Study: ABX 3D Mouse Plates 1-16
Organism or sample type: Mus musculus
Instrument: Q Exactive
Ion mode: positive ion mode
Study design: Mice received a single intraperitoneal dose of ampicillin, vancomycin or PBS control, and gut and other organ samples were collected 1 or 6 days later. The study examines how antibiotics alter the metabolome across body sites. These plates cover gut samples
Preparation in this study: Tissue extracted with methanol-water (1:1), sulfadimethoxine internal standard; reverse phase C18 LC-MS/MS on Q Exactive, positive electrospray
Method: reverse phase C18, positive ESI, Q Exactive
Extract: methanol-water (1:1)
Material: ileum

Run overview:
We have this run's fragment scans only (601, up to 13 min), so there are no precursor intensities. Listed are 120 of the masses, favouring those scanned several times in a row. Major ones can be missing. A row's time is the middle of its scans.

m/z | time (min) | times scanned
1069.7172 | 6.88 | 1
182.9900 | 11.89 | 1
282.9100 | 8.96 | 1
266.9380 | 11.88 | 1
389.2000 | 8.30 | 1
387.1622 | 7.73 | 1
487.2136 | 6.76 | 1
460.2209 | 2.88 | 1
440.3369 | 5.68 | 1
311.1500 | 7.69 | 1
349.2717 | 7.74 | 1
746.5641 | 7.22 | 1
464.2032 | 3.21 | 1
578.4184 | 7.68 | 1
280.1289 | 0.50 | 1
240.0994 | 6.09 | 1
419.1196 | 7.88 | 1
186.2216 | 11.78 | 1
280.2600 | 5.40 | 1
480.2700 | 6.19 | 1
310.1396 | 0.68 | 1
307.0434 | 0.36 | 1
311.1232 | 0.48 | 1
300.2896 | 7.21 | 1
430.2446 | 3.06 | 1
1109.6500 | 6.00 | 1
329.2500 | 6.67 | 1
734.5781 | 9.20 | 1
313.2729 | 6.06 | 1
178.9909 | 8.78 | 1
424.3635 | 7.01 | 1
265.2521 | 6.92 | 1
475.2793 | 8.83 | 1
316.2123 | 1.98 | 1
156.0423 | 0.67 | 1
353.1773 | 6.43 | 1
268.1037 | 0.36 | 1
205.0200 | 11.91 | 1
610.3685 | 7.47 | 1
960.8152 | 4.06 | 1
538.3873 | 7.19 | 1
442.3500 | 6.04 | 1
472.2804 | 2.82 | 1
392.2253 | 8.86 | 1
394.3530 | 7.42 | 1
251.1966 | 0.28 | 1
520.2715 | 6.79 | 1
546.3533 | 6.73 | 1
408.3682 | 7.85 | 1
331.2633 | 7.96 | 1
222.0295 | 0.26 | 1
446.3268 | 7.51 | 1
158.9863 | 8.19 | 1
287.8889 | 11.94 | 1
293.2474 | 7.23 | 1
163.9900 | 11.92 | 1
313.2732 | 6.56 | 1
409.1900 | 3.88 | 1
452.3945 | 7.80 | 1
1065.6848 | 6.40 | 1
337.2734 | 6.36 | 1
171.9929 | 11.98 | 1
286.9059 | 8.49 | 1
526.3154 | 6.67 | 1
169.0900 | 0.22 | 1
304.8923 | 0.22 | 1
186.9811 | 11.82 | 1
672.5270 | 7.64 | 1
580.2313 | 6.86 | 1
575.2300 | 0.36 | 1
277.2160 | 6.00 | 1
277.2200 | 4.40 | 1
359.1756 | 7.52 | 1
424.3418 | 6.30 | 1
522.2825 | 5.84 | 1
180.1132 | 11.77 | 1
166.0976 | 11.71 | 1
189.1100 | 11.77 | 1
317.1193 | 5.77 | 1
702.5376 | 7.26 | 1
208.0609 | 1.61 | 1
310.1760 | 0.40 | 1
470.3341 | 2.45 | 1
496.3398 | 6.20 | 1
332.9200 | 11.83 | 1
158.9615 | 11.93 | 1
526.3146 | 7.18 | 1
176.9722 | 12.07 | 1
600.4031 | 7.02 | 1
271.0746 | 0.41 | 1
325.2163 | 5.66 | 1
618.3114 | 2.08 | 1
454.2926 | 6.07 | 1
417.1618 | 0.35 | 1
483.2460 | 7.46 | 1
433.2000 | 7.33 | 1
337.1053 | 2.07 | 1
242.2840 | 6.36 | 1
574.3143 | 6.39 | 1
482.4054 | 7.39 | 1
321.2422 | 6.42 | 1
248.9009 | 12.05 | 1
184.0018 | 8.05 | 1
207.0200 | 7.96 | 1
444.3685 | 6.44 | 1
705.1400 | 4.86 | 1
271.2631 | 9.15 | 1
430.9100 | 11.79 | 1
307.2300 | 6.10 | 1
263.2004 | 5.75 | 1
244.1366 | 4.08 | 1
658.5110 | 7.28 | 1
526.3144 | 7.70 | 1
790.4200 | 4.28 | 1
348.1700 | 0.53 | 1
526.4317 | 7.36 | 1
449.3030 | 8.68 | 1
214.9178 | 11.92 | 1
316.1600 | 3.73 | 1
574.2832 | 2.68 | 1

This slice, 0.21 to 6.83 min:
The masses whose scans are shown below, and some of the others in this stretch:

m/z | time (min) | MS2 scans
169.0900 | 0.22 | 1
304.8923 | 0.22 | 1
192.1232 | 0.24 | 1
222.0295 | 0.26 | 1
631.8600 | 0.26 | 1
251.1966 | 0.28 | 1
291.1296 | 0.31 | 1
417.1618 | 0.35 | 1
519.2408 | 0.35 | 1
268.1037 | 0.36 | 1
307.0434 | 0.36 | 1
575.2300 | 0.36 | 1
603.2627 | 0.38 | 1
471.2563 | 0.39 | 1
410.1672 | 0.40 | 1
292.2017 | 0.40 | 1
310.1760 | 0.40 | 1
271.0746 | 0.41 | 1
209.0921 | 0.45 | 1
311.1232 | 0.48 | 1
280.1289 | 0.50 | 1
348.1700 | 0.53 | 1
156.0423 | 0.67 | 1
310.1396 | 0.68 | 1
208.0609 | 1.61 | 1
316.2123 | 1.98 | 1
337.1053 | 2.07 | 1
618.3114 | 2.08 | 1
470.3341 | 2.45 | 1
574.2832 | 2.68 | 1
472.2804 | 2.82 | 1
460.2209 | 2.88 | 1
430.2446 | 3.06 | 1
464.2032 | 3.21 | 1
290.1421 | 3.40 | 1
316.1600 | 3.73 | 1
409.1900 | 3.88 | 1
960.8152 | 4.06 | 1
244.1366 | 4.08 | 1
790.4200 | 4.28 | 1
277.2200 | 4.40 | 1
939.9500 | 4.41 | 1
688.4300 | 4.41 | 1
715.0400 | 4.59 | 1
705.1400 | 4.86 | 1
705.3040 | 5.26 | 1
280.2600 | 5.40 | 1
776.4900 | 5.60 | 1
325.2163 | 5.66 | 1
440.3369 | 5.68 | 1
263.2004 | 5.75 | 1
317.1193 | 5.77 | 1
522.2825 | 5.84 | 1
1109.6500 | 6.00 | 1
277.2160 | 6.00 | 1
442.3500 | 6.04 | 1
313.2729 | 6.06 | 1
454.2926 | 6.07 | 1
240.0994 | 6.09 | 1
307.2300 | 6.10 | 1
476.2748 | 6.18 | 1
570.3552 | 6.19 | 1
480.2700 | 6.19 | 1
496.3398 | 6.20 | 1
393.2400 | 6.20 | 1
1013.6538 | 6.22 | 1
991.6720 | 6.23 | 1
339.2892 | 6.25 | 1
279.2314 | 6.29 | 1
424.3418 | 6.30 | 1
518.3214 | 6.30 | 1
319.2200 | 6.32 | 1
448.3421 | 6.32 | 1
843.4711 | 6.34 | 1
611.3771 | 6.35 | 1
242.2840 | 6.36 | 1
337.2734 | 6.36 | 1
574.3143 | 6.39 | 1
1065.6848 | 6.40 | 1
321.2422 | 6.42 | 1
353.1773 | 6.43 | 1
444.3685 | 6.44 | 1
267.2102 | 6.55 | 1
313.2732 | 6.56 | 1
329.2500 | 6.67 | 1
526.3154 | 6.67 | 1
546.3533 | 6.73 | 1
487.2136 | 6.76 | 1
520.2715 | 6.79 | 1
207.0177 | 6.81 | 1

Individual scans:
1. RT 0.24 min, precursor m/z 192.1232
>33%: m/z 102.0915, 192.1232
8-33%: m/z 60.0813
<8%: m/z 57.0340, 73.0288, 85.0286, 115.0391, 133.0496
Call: Ion formula C8H18NO4+; adduct and structure open.
Annotated peaks: 57.0340: C3H5O+ | 60.0813: C3H10N+ | 73.0288: C3H5O2+ | 85.0286: C4H5O2+ | 102.0915: C5H12NO+ (C3H6O3 lost) | 115.0391: C5H7O3+ | 133.0496: C5H9O4+ (C3H9N lost) | 192.1232: C8H18NO4+ precursor
Candidates for C8H18NO4 [M]+, with the chance of each: 10% C[N+](C)(C)CC(O)C(O)C(O)C=O (in silico) | 5% C[N+](C)(C)CC1OC(O)C(O)C1O (in silico) | 85% other

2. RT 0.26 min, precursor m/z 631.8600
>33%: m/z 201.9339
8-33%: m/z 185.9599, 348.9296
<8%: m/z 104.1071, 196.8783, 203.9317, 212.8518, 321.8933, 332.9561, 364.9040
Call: Reads as inorganic or metal-containing ion.

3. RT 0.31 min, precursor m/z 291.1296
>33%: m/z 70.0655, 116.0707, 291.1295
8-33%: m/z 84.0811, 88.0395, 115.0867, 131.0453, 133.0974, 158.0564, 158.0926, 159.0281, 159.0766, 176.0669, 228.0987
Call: [M+H]+ of C10H18N4O6: Argininosuccinic acid, N=C(NCCCC(N)C(=O)O)NC(CC(=O)O)C(=O)O. Class: Carboxylic acids and derivatives.
Annotated peaks: 70.0655: C4H8N+ | 84.0811: C5H10N+ | 88.0395: C3H6NO2+ | 115.0867: C5H11N2O+ | 116.0707: C5H10NO2+ | 131.0453: C4H7N2O3+ | 133.0974: C5H13N2O2+ | 158.0564: C5H8N3O3+ | 158.0926: C6H12N3O2+ | 159.0281: C6H7O5+ | 159.0766: C6H11N2O3+ | 176.0669: C5H10N3O4+ | 228.0987: C9H14N3O4+ (CH5NO2 lost) | 291.1295: C10H19N4O6+ precursor
Candidates for C10H18N4O6 [M+H]+, with the chance of each: 98% Argininosuccinic acid, N=C(NCCCC(N)C(=O)O)NC(CC(=O)O)C(=O)O | 2% other

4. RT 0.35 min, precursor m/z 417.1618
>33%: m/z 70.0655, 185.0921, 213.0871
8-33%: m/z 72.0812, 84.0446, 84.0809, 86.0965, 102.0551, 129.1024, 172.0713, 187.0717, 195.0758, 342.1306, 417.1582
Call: Likely formula C16H24N4O9 ([M+H]+, ion C16H25N4O9+).
Annotated peaks: 70.0655: C4H8N+ | 72.0812: C4H10N+ | 84.0446: C4H6NO+ | 84.0809: C5H10N+ | 86.0965: C5H12N+ | 102.0551: C4H8NO2+ | 129.1024: C6H13N2O+ | 172.0713: C6H10N3O3+ | 185.0921: C8H13N2O3+ | 187.0717: C7H11N2O4+ | 195.0758: C9H11N2O3+ | 213.0871: C9H13N2O4+ | 342.1306: C14H20N3O7+ (C2H5NO2 lost) | 417.1582: C16H25N4O9+ precursor
Candidates for C16H24N4O9 [M+H]+, with the chance of each: 17% NC(CC(=O)O)C(=O)N1CCCC1C(=O)NC(CCC(=O)O)C(=O)NCC(=O)O (in silico) | 83% other

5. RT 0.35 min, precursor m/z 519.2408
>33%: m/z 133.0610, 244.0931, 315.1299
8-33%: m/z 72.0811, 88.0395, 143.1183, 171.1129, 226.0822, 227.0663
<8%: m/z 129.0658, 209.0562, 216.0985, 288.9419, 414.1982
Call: Likely formula C20H34N6O10 ([M+H]+, ion C20H35N6O10+).
Annotated peaks: 72.0811: C4H10N+ | 88.0395: C3H6NO2+ | 129.0658: C5H9N2O2+ | 133.0610: C4H9N2O3+ | 143.1183: C7H15N2O+ | 171.1129: C8H15N2O2+ | 216.0985: C8H14N3O4+ | 226.0822: C9H12N3O4+ | 227.0663: C9H11N2O5+ | 244.0931: C9H14N3O5+ | 414.1982: C17H28N5O7+
Candidates for C20H34N6O10 [M+H]+, with the chance of each: 20% CC(NC(=O)C(CCC(N)=O)NC(=O)C(N)CC(=O)O)C(=O)NC(C(=O)NC(CO)C(=O)O)C(C)C (in silico) | 80% other

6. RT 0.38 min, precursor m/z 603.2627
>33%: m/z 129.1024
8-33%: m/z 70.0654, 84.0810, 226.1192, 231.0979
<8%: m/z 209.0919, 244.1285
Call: Likely formula C24H38N6O12 ([M+H]+, ion C24H39N6O12+).
Annotated peaks: 70.0654: C4H8N+ | 84.0810: C5H10N+ | 129.1024: C6H13N2O+ | 209.0919: C10H13N2O3+ | 226.1192: C10H16N3O3+ | 231.0979: C9H15N2O5+ | 244.1285: C10H18N3O4+
Candidates for C24H38N6O12 [M+H]+, with the chance of each: 10% NCCCCC(NC(=O)C(N)CC(=O)O)C(=O)NC(CCC(=O)O)C(=O)N1CCCC1C(=O)NC(CC(=O)O)C(=O)O (in silico) | 90% other

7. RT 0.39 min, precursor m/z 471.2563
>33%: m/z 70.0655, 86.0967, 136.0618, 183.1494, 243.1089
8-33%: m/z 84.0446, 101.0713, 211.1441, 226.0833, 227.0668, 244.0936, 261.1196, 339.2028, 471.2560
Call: Likely formula C20H34N6O7 ([M+H]+, ion C20H35N6O7+).
Annotated peaks: 70.0655: C4H8N+ | 84.0446: C4H6NO+ | 86.0967: C5H12N+ | 101.0713: C4H9N2O+ | 136.0618: C5H6N5+ | 183.1494: C10H19N2O+ | 211.1441: C11H19N2O2+ | 226.0833: C9H12N3O4+ | 243.1089: C9H15N4O4+ | 244.0936: C9H14N3O5+ | 261.1196: C9H17N4O5+ | 339.2028: C16H27N4O4+ | 471.2560: C20H35N6O7+ precursor
Candidates for C20H34N6O7 [M+H]+, with the chance of each: 16% CCC(C)C(NC(=O)C1CCCN1)C(=O)NC(CCC(N)=O)C(=O)NC(CC(N)=O)C(=O)O (in silico) | 84% other

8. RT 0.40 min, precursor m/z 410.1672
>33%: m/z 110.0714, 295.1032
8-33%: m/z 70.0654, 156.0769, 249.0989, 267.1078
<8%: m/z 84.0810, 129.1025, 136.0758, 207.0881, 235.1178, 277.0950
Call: Likely formula C17H23N5O7 ([M+H]+, ion C17H24N5O7+).
Annotated peaks: 70.0654: C4H8N+ | 84.0810: C5H10N+ | 110.0714: C5H8N3+ | 129.1025: C6H13N2O+ | 136.0758: C8H10NO+ | 156.0769: C6H10N3O2+ | 207.0881: C9H11N4O2+ | 235.1178: C10H19O6+ | 249.0989: C11H13N4O3+ | 295.1032: C12H15N4O5+
Candidates for C17H23N5O7 [M+H]+, with the chance of each: 22% CC(=O)NC(CC(=O)O)C(=O)NC(Cc1cnc[nH]1)C(=O)N1CCCC1C(=O)O (in silico) | 78% other

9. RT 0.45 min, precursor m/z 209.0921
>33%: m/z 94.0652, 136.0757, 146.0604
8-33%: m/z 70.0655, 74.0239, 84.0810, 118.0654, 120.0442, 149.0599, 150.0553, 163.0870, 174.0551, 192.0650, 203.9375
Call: Kynurenine, C10H12N2O3, [M+H]+, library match (level 2). SMILES Nc1ccccc1C(=O)CC(N)C(=O)O No standard was run, so an isomer is possible.
Annotated peaks: 74.0239: C2H4NO2+ | 94.0652: C6H8N+ | 118.0654: C8H8N+ (C2H5NO3 lost) | 120.0442: C7H6NO+ (C3H7NO2 lost) | 136.0757: C8H10NO+ (C2H3NO2 lost) | 146.0604: C9H8NO+ (CH5NO2 lost) | 150.0553: C8H8NO2+ (C2H5NO lost) | 163.0870: C9H11N2O+ (CH2O2 lost) | 174.0551: C10H8NO2+ (H2O + NH3 lost) | 192.0650: C10H10NO3+ (NH3 lost)

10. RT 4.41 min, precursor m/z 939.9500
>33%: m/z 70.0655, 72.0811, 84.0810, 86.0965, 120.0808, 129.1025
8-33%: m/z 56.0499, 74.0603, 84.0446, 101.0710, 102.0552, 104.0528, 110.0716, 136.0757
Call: Low-mass fragments fit 136.0757 C8H10NO+, 129.1025 C6H13N2O+, 120.0808 C8H10N+, 110.0716 C5H8N3+, 102.0552 C4H8NO2+, 101.0710 C4H9N2O+, 86.0965 C5H12N+, 84.0810 C5H10N+, 84.0446 C4H6NO+, 74.0603 C3H8NO+, 72.0811 C4H10N+, 70.0655 C4H8N+, 56.0499 C3H6N+. Commonly read as 136.0757 (tyrosine immonium), 120.0808 (phenylalanine immonium), 110.0716 (histidine immonium), though other structures fit.

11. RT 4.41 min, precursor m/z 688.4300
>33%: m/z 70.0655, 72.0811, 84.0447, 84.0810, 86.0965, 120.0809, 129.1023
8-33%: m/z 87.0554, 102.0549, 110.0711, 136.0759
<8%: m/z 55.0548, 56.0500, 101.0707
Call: Low-mass fragments fit 136.0759 C8H10NO+, 129.1023 C6H13N2O+, 120.0809 C8H10N+, 110.0711 C5H8N3+, 102.0549 C4H8NO2+, 101.0707 C4H9N2O+, 87.0554 C3H7N2O+, 86.0965 C5H12N+, 84.0810 C5H10N+, 84.0447 C4H6NO+, 72.0811 C4H10N+, 70.0655 C4H8N+, 56.0500 C3H6N+, 55.0548 C4H7+. Commonly read as 136.0759 (tyrosine immonium), 120.0809 (phenylalanine immonium), 110.0711 (histidine immonium), though other structures fit.

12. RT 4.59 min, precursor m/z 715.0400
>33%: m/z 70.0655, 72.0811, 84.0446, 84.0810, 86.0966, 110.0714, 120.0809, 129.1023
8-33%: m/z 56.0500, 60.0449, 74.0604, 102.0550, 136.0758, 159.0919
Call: Low-mass fragments fit 159.0919 C10H11N2+, 136.0758 C8H10NO+, 129.1023 C6H13N2O+, 120.0809 C8H10N+, 110.0714 C5H8N3+, 102.0550 C4H8NO2+, 86.0966 C5H12N+, 84.0810 C5H10N+, 84.0446 C4H6NO+, 74.0604 C3H8NO+, 72.0811 C4H10N+, 70.0655 C4H8N+, 60.0449 C2H6NO+, 56.0500 C3H6N+. Commonly read as 136.0758 (tyrosine immonium), 120.0809 (phenylalanine immonium), 110.0714 (histidine immonium), though other structures fit.

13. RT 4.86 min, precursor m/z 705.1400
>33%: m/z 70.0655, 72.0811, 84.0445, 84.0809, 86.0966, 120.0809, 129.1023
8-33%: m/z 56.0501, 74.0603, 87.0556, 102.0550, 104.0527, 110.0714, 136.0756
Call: Low-mass fragments fit 136.0756 C8H10NO+, 129.1023 C6H13N2O+, 120.0809 C8H10N+, 110.0714 C5H8N3+, 102.0550 C4H8NO2+, 87.0556 C3H7N2O+, 86.0966 C5H12N+, 84.0809 C5H10N+, 84.0445 C4H6NO+, 74.0603 C3H8NO+, 72.0811 C4H10N+, 70.0655 C4H8N+, 56.0501 C3H6N+. Commonly read as 136.0756 (tyrosine immonium), 120.0809 (phenylalanine immonium), 110.0714 (histidine immonium), though other structures fit.

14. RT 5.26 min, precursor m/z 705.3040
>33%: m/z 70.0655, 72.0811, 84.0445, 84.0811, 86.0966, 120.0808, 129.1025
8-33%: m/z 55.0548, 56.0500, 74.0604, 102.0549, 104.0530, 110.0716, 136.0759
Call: Low-mass fragments fit 136.0759 C8H10NO+, 129.1025 C6H13N2O+, 120.0808 C8H10N+, 110.0716 C5H8N3+, 102.0549 C4H8NO2+, 86.0966 C5H12N+, 84.0811 C5H10N+, 84.0445 C4H6NO+, 74.0604 C3H8NO+, 72.0811 C4H10N+, 70.0655 C4H8N+, 56.0500 C3H6N+, 55.0548 C4H7+. Commonly read as 136.0759 (tyrosine immonium), 120.0808 (phenylalanine immonium), 110.0716 (histidine immonium), though other structures fit.

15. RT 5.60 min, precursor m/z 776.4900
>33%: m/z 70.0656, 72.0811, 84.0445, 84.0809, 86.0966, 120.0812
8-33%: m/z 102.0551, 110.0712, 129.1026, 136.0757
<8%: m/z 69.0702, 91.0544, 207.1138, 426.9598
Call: Low-mass fragments fit 136.0757 C8H10NO+, 129.1026 C6H13N2O+, 120.0812 C8H10N+, 110.0712 C5H8N3+, 102.0551 C4H8NO2+, 86.0966 C5H12N+, 84.0809 C5H10N+, 84.0445 C4H6NO+, 72.0811 C4H10N+, 70.0656 C4H8N+, 69.0702 C5H9+. Commonly read as 136.0757 (tyrosine immonium), 120.0812 (phenylalanine immonium), 110.0712 (histidine immonium), though other structures fit.

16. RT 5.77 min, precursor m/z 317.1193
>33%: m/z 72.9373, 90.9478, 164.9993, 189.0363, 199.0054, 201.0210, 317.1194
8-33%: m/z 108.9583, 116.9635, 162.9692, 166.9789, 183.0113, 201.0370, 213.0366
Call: Reads as iron adduct ion (FeC17H25O2+).

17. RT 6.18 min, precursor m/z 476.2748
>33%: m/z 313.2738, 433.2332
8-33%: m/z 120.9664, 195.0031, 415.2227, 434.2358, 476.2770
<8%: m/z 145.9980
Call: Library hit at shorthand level: LPE 16:0 | C21H44NO7P | [M+Na]+. Branching and the place of the chain on the backbone are not determined.
Annotated peaks: 145.9980: C2H6NNaO3P+ | 195.0031: C3H9NaO6P+ | 313.2738: C19H37O3+ | 415.2227: C19H37NaO6P+ (C2H7NO lost) | 433.2332: C19H39NaO7P+ (C2H5N lost) | 476.2770: C21H44NNaO7P+ precursor

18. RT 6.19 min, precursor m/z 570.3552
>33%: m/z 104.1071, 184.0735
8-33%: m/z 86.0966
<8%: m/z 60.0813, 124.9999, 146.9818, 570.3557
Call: Likely formula C30H52NO7P ([M+H]+, ion C30H53NO7P+).
Annotated peaks: 60.0813: C3H10N+ | 86.0966: C5H12N+ | 104.1071: C5H14NO+ | 124.9999: C2H6O4P+ | 184.0735: C5H15NO4P+ | 570.3557: C30H53NO7P+ precursor

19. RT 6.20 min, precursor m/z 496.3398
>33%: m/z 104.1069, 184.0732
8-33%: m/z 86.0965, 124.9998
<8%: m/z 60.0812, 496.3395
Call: Lipid: LPC 16:0 (C24H50NO7P, [M+H]+). The spectrum gives chain length, not branching or attachment site.
Annotated peaks: 60.0812: C3H10N+ | 86.0965: C5H12N+ | 104.1069: C5H14NO+ | 124.9998: C2H6O4P+ | 184.0732: C5H15NO4P+ | 496.3395: C24H51NO7P+ precursor

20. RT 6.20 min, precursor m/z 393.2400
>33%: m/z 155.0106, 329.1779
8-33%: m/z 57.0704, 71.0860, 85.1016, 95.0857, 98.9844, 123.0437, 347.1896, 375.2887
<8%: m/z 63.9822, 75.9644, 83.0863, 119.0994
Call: Ion formula C19H38O6P+; adduct and structure open. Class: Glycerophospholipids.
Annotated peaks: 57.0704: C4H9+ | 71.0860: C5H11+ | 83.0863: C6H11+ | 85.1016: C6H13+ | 95.0857: C7H11+ | 98.9844: H4O4P+ | 123.0437: C7H7O2+ | 155.0106: C3H8O5P+

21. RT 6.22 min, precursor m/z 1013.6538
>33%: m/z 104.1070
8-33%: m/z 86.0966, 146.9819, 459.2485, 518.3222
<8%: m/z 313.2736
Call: Appears at about the same time as scan 19, and together they fit one molecule, C24H50NO7P, as [M+H]+ there and [2M+Na]+ here. That would make the ion C48H100N2NaO14P2+.
Annotated peaks: 86.0966: C5H12N+ | 104.1070: C5H14NO+ | 146.9819: C2H5NaO4P+ | 518.3222: C24H50NNaO7P+

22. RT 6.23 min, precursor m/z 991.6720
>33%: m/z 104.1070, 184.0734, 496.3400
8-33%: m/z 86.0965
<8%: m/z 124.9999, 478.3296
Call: Elutes with scan 19, and together they fit one molecule, C24H50NO7P, as [M+H]+ there and [2M+H]+ here. That would make the ion C48H101N2O14P2+.
Annotated peaks: 86.0965: C5H12N+ | 104.1070: C5H14NO+ | 124.9999: C2H6O4P+ | 184.0734: C5H15NO4P+ | 478.3296: C24H49NO6P+ | 496.3400: C24H51NO7P+

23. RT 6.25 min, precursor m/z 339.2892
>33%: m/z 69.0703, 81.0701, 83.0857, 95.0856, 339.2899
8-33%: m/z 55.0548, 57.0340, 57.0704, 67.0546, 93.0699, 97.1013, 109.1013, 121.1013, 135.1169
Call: Ion formula C21H39O3+; adduct and structure open. Class: Glycerolipids.
Annotated peaks: 55.0548: C4H7+ | 57.0340: C3H5O+ | 57.0704: C4H9+ | 67.0546: C5H7+ | 69.0703: C5H9+ | 81.0701: C6H9+ | 83.0857: C6H11+ | 93.0699: C7H9+ | 95.0856: C7H11+ | 97.1013: C7H13+ | 109.1013: C8H13+ | 121.1013: C9H13+ | 135.1169: C10H15+ | 339.2899: C21H39O3+ precursor

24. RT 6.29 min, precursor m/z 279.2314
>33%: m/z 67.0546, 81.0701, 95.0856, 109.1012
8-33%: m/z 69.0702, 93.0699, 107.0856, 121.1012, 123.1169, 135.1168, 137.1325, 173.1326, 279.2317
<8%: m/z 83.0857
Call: Ion formula C18H31O2+; adduct and structure open.
Annotated peaks: 67.0546: C5H7+ | 69.0702: C5H9+ | 81.0701: C6H9+ | 83.0857: C6H11+ | 93.0699: C7H9+ | 95.0856: C7H11+ | 107.0856: C8H11+ | 109.1012: C8H13+ | 121.1012: C9H13+ | 123.1169: C9H15+ | 135.1168: C10H15+ | 137.1325: C10H17+ | 279.2317: C18H31O2+ precursor

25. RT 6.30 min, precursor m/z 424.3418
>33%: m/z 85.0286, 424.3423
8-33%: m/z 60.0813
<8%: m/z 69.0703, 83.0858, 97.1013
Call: Ion formula C25H46NO4+; adduct and structure open. Class: Fatty Acyls.
Annotated peaks: 60.0813: C3H10N+ | 69.0703: C5H9+ | 83.0858: C6H11+ | 85.0286: C4H5O2+ | 97.1013: C7H13+ | 424.3423: C25H46NO4+ precursor

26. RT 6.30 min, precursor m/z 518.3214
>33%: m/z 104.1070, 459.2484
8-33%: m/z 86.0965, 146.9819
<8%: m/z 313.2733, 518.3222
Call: C24H50NO7P, seen as [M+Na]+: LPC 16:0.
Annotated peaks: 86.0965: C5H12N+ | 104.1070: C5H14NO+ | 146.9819: C2H5NaO4P+ | 313.2733: C19H37O3+ | 459.2484: C21H41NaO7P+ (C3H9N lost) | 518.3222: C24H50NNaO7P+ precursor

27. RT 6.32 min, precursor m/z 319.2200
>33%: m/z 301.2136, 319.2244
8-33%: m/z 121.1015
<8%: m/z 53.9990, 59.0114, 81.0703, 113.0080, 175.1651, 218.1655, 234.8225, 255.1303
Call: Low-mass fragments fit 121.1015 C9H13+, 81.0703 C6H9+.

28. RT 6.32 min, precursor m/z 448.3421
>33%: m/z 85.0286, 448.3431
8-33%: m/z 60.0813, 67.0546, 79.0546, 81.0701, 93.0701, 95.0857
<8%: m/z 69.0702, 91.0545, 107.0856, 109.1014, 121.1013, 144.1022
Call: [M+H]+ of CAR 20:4, C27H45NO4; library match, given at the level the spectrum supports. Double-bond position and branching are not determined.
Annotated peaks: 60.0813: C3H10N+ | 67.0546: C5H7+ | 69.0702: C5H9+ | 79.0546: C6H7+ | 81.0701: C6H9+ | 85.0286: C4H5O2+ | 91.0545: C7H7+ | 93.0701: C7H9+ | 95.0857: C7H11+ | 107.0856: C8H11+ | 109.1014: C8H13+ | 121.1013: C9H13+ | 144.1022: C7H14NO2+ | 448.3431: C27H46NO4+ precursor

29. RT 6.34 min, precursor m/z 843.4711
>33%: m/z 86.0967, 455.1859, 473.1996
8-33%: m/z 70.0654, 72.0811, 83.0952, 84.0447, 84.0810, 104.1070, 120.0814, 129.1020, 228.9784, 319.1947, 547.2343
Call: Low-mass fragments fit 120.0814 C8H10N+, 104.1070 C5H14NO+, 86.0967 C5H12N+, 84.0810 C5H10N+, 84.0447 C4H6NO+, 72.0811 C4H10N+, 70.0654 C4H8N+. Commonly read as 104.1070 (choline), 86.0967 (leucine or isoleucine immonium), 70.0654 (proline immonium), though other structures fit.

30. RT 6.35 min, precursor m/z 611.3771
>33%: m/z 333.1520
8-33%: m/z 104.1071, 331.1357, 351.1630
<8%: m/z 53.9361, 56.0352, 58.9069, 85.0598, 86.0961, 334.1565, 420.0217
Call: Low-mass fragments fit 104.1071 C5H14NO+, 86.0961 C5H12N+. Commonly read as 104.1071 (choline), though other structures fit.

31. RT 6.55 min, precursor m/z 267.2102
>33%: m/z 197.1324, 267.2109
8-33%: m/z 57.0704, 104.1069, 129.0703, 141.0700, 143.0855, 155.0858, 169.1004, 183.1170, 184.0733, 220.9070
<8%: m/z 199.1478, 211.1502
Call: Precursor loses C5H8 to 199.1478. Low-mass fragments fit 155.0858 C12H11+, 143.0855 C11H11+, 141.0700 C11H9+, 129.0703 C10H9+, 104.1069 C5H14NO+, 57.0704 C4H9+. Commonly read as 104.1069 (choline), though other structures fit.

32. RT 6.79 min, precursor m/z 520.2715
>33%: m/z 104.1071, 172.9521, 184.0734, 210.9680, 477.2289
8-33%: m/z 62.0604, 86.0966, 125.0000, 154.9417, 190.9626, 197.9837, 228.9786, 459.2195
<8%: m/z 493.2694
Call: Low-mass fragments fit 104.1071 C5H14NO+, 86.0966 C5H12N+, 62.0604 C2H8NO+. Commonly read as 104.1071 (choline), though other structures fit.

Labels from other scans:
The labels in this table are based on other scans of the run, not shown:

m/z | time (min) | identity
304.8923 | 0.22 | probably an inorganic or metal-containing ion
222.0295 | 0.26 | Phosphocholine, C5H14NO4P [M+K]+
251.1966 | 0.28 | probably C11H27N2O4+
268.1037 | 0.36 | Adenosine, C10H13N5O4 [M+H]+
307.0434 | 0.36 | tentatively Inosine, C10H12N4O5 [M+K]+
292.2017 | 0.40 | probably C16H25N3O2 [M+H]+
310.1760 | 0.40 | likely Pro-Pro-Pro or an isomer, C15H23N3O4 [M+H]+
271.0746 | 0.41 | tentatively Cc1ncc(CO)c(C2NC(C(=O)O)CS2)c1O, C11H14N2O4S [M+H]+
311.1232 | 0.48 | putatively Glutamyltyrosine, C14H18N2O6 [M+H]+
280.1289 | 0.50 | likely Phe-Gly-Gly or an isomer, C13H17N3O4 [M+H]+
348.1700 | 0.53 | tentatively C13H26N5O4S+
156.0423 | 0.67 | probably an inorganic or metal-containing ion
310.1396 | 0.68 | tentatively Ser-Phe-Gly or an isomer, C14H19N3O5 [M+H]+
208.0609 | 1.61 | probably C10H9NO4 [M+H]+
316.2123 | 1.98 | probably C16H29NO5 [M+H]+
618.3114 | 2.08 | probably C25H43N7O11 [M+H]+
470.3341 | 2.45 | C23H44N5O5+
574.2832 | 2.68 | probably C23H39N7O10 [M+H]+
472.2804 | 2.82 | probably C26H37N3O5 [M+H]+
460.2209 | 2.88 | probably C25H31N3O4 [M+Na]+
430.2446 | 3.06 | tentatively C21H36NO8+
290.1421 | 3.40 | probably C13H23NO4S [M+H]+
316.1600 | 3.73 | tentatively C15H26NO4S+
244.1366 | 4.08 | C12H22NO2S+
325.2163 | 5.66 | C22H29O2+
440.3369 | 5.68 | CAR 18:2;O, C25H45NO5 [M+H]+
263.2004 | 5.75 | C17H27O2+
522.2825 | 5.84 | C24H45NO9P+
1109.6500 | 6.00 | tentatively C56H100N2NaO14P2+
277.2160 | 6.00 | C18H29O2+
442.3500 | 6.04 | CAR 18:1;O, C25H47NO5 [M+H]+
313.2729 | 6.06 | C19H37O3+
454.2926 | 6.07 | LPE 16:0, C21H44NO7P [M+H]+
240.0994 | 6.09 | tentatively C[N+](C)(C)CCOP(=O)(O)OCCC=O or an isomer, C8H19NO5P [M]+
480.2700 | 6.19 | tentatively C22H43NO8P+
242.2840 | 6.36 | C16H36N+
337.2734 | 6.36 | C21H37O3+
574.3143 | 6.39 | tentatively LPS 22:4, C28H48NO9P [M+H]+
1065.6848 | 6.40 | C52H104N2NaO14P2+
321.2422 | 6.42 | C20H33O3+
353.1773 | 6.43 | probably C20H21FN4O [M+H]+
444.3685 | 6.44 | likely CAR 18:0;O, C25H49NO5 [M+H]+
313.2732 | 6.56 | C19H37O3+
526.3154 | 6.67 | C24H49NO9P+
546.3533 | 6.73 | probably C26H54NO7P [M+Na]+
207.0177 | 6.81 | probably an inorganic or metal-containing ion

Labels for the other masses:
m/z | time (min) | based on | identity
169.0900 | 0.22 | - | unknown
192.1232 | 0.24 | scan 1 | C8H18NO4+
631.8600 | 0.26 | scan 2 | probably an inorganic or metal-containing ion
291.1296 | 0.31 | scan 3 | Argininosuccinic acid, C10H18N4O6 [M+H]+
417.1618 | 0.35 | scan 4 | probably C16H24N4O9 [M+H]+
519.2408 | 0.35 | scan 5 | probably C20H34N6O10 [M+H]+
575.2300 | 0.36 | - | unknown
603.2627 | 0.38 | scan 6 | probably C24H38N6O12 [M+H]+
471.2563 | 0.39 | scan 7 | probably C20H34N6O7 [M+H]+
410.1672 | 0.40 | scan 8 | probably C17H23N5O7 [M+H]+
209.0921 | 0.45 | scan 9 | putatively Kynurenine, C10H12N2O3 [M+H]+
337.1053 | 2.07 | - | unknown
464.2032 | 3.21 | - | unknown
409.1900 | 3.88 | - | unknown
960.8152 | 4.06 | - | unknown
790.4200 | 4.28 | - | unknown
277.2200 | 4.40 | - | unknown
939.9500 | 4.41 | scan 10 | unknown
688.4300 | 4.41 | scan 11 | unknown
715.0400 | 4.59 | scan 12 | unknown
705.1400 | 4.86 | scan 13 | unknown
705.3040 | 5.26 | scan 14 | unknown
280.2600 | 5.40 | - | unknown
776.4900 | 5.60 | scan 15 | unknown
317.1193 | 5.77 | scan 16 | probably an iron adduct ion
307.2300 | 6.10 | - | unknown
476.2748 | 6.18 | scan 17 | putatively LPE 16:0, C21H44NO7P [M+Na]+
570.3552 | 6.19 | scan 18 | probably C30H52NO7P [M+H]+
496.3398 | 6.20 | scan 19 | LPC 16:0, C24H50NO7P [M+H]+
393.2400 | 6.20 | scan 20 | C19H38O6P+
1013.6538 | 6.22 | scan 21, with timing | probably [2M+Na]+ of the molecule that gives 496.3398 (LPC 16:0)
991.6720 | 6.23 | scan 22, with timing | probably [2M+H]+ of the molecule that gives 496.3398 (LPC 16:0)
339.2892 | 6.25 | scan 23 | C21H39O3+
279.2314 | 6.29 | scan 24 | C18H31O2+
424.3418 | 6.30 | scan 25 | C25H46NO4+
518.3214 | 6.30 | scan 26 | putatively LPC 16:0, C24H50NO7P [M+Na]+
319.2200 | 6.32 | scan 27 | unknown
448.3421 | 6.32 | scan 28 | putatively CAR 20:4, C27H45NO4 [M+H]+
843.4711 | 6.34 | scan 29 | unknown
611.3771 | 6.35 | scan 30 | unknown
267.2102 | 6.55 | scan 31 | unknown
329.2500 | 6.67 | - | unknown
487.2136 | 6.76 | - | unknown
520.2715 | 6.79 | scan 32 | unknown

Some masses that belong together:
- At 6.20 min, 3 masses probably come from one molecule, LPC 16:0 (C24H50NO7P): 496.3398 [M+H]+, 991.6720 [2M+H]+ and 1013.6538 [2M+Na]+.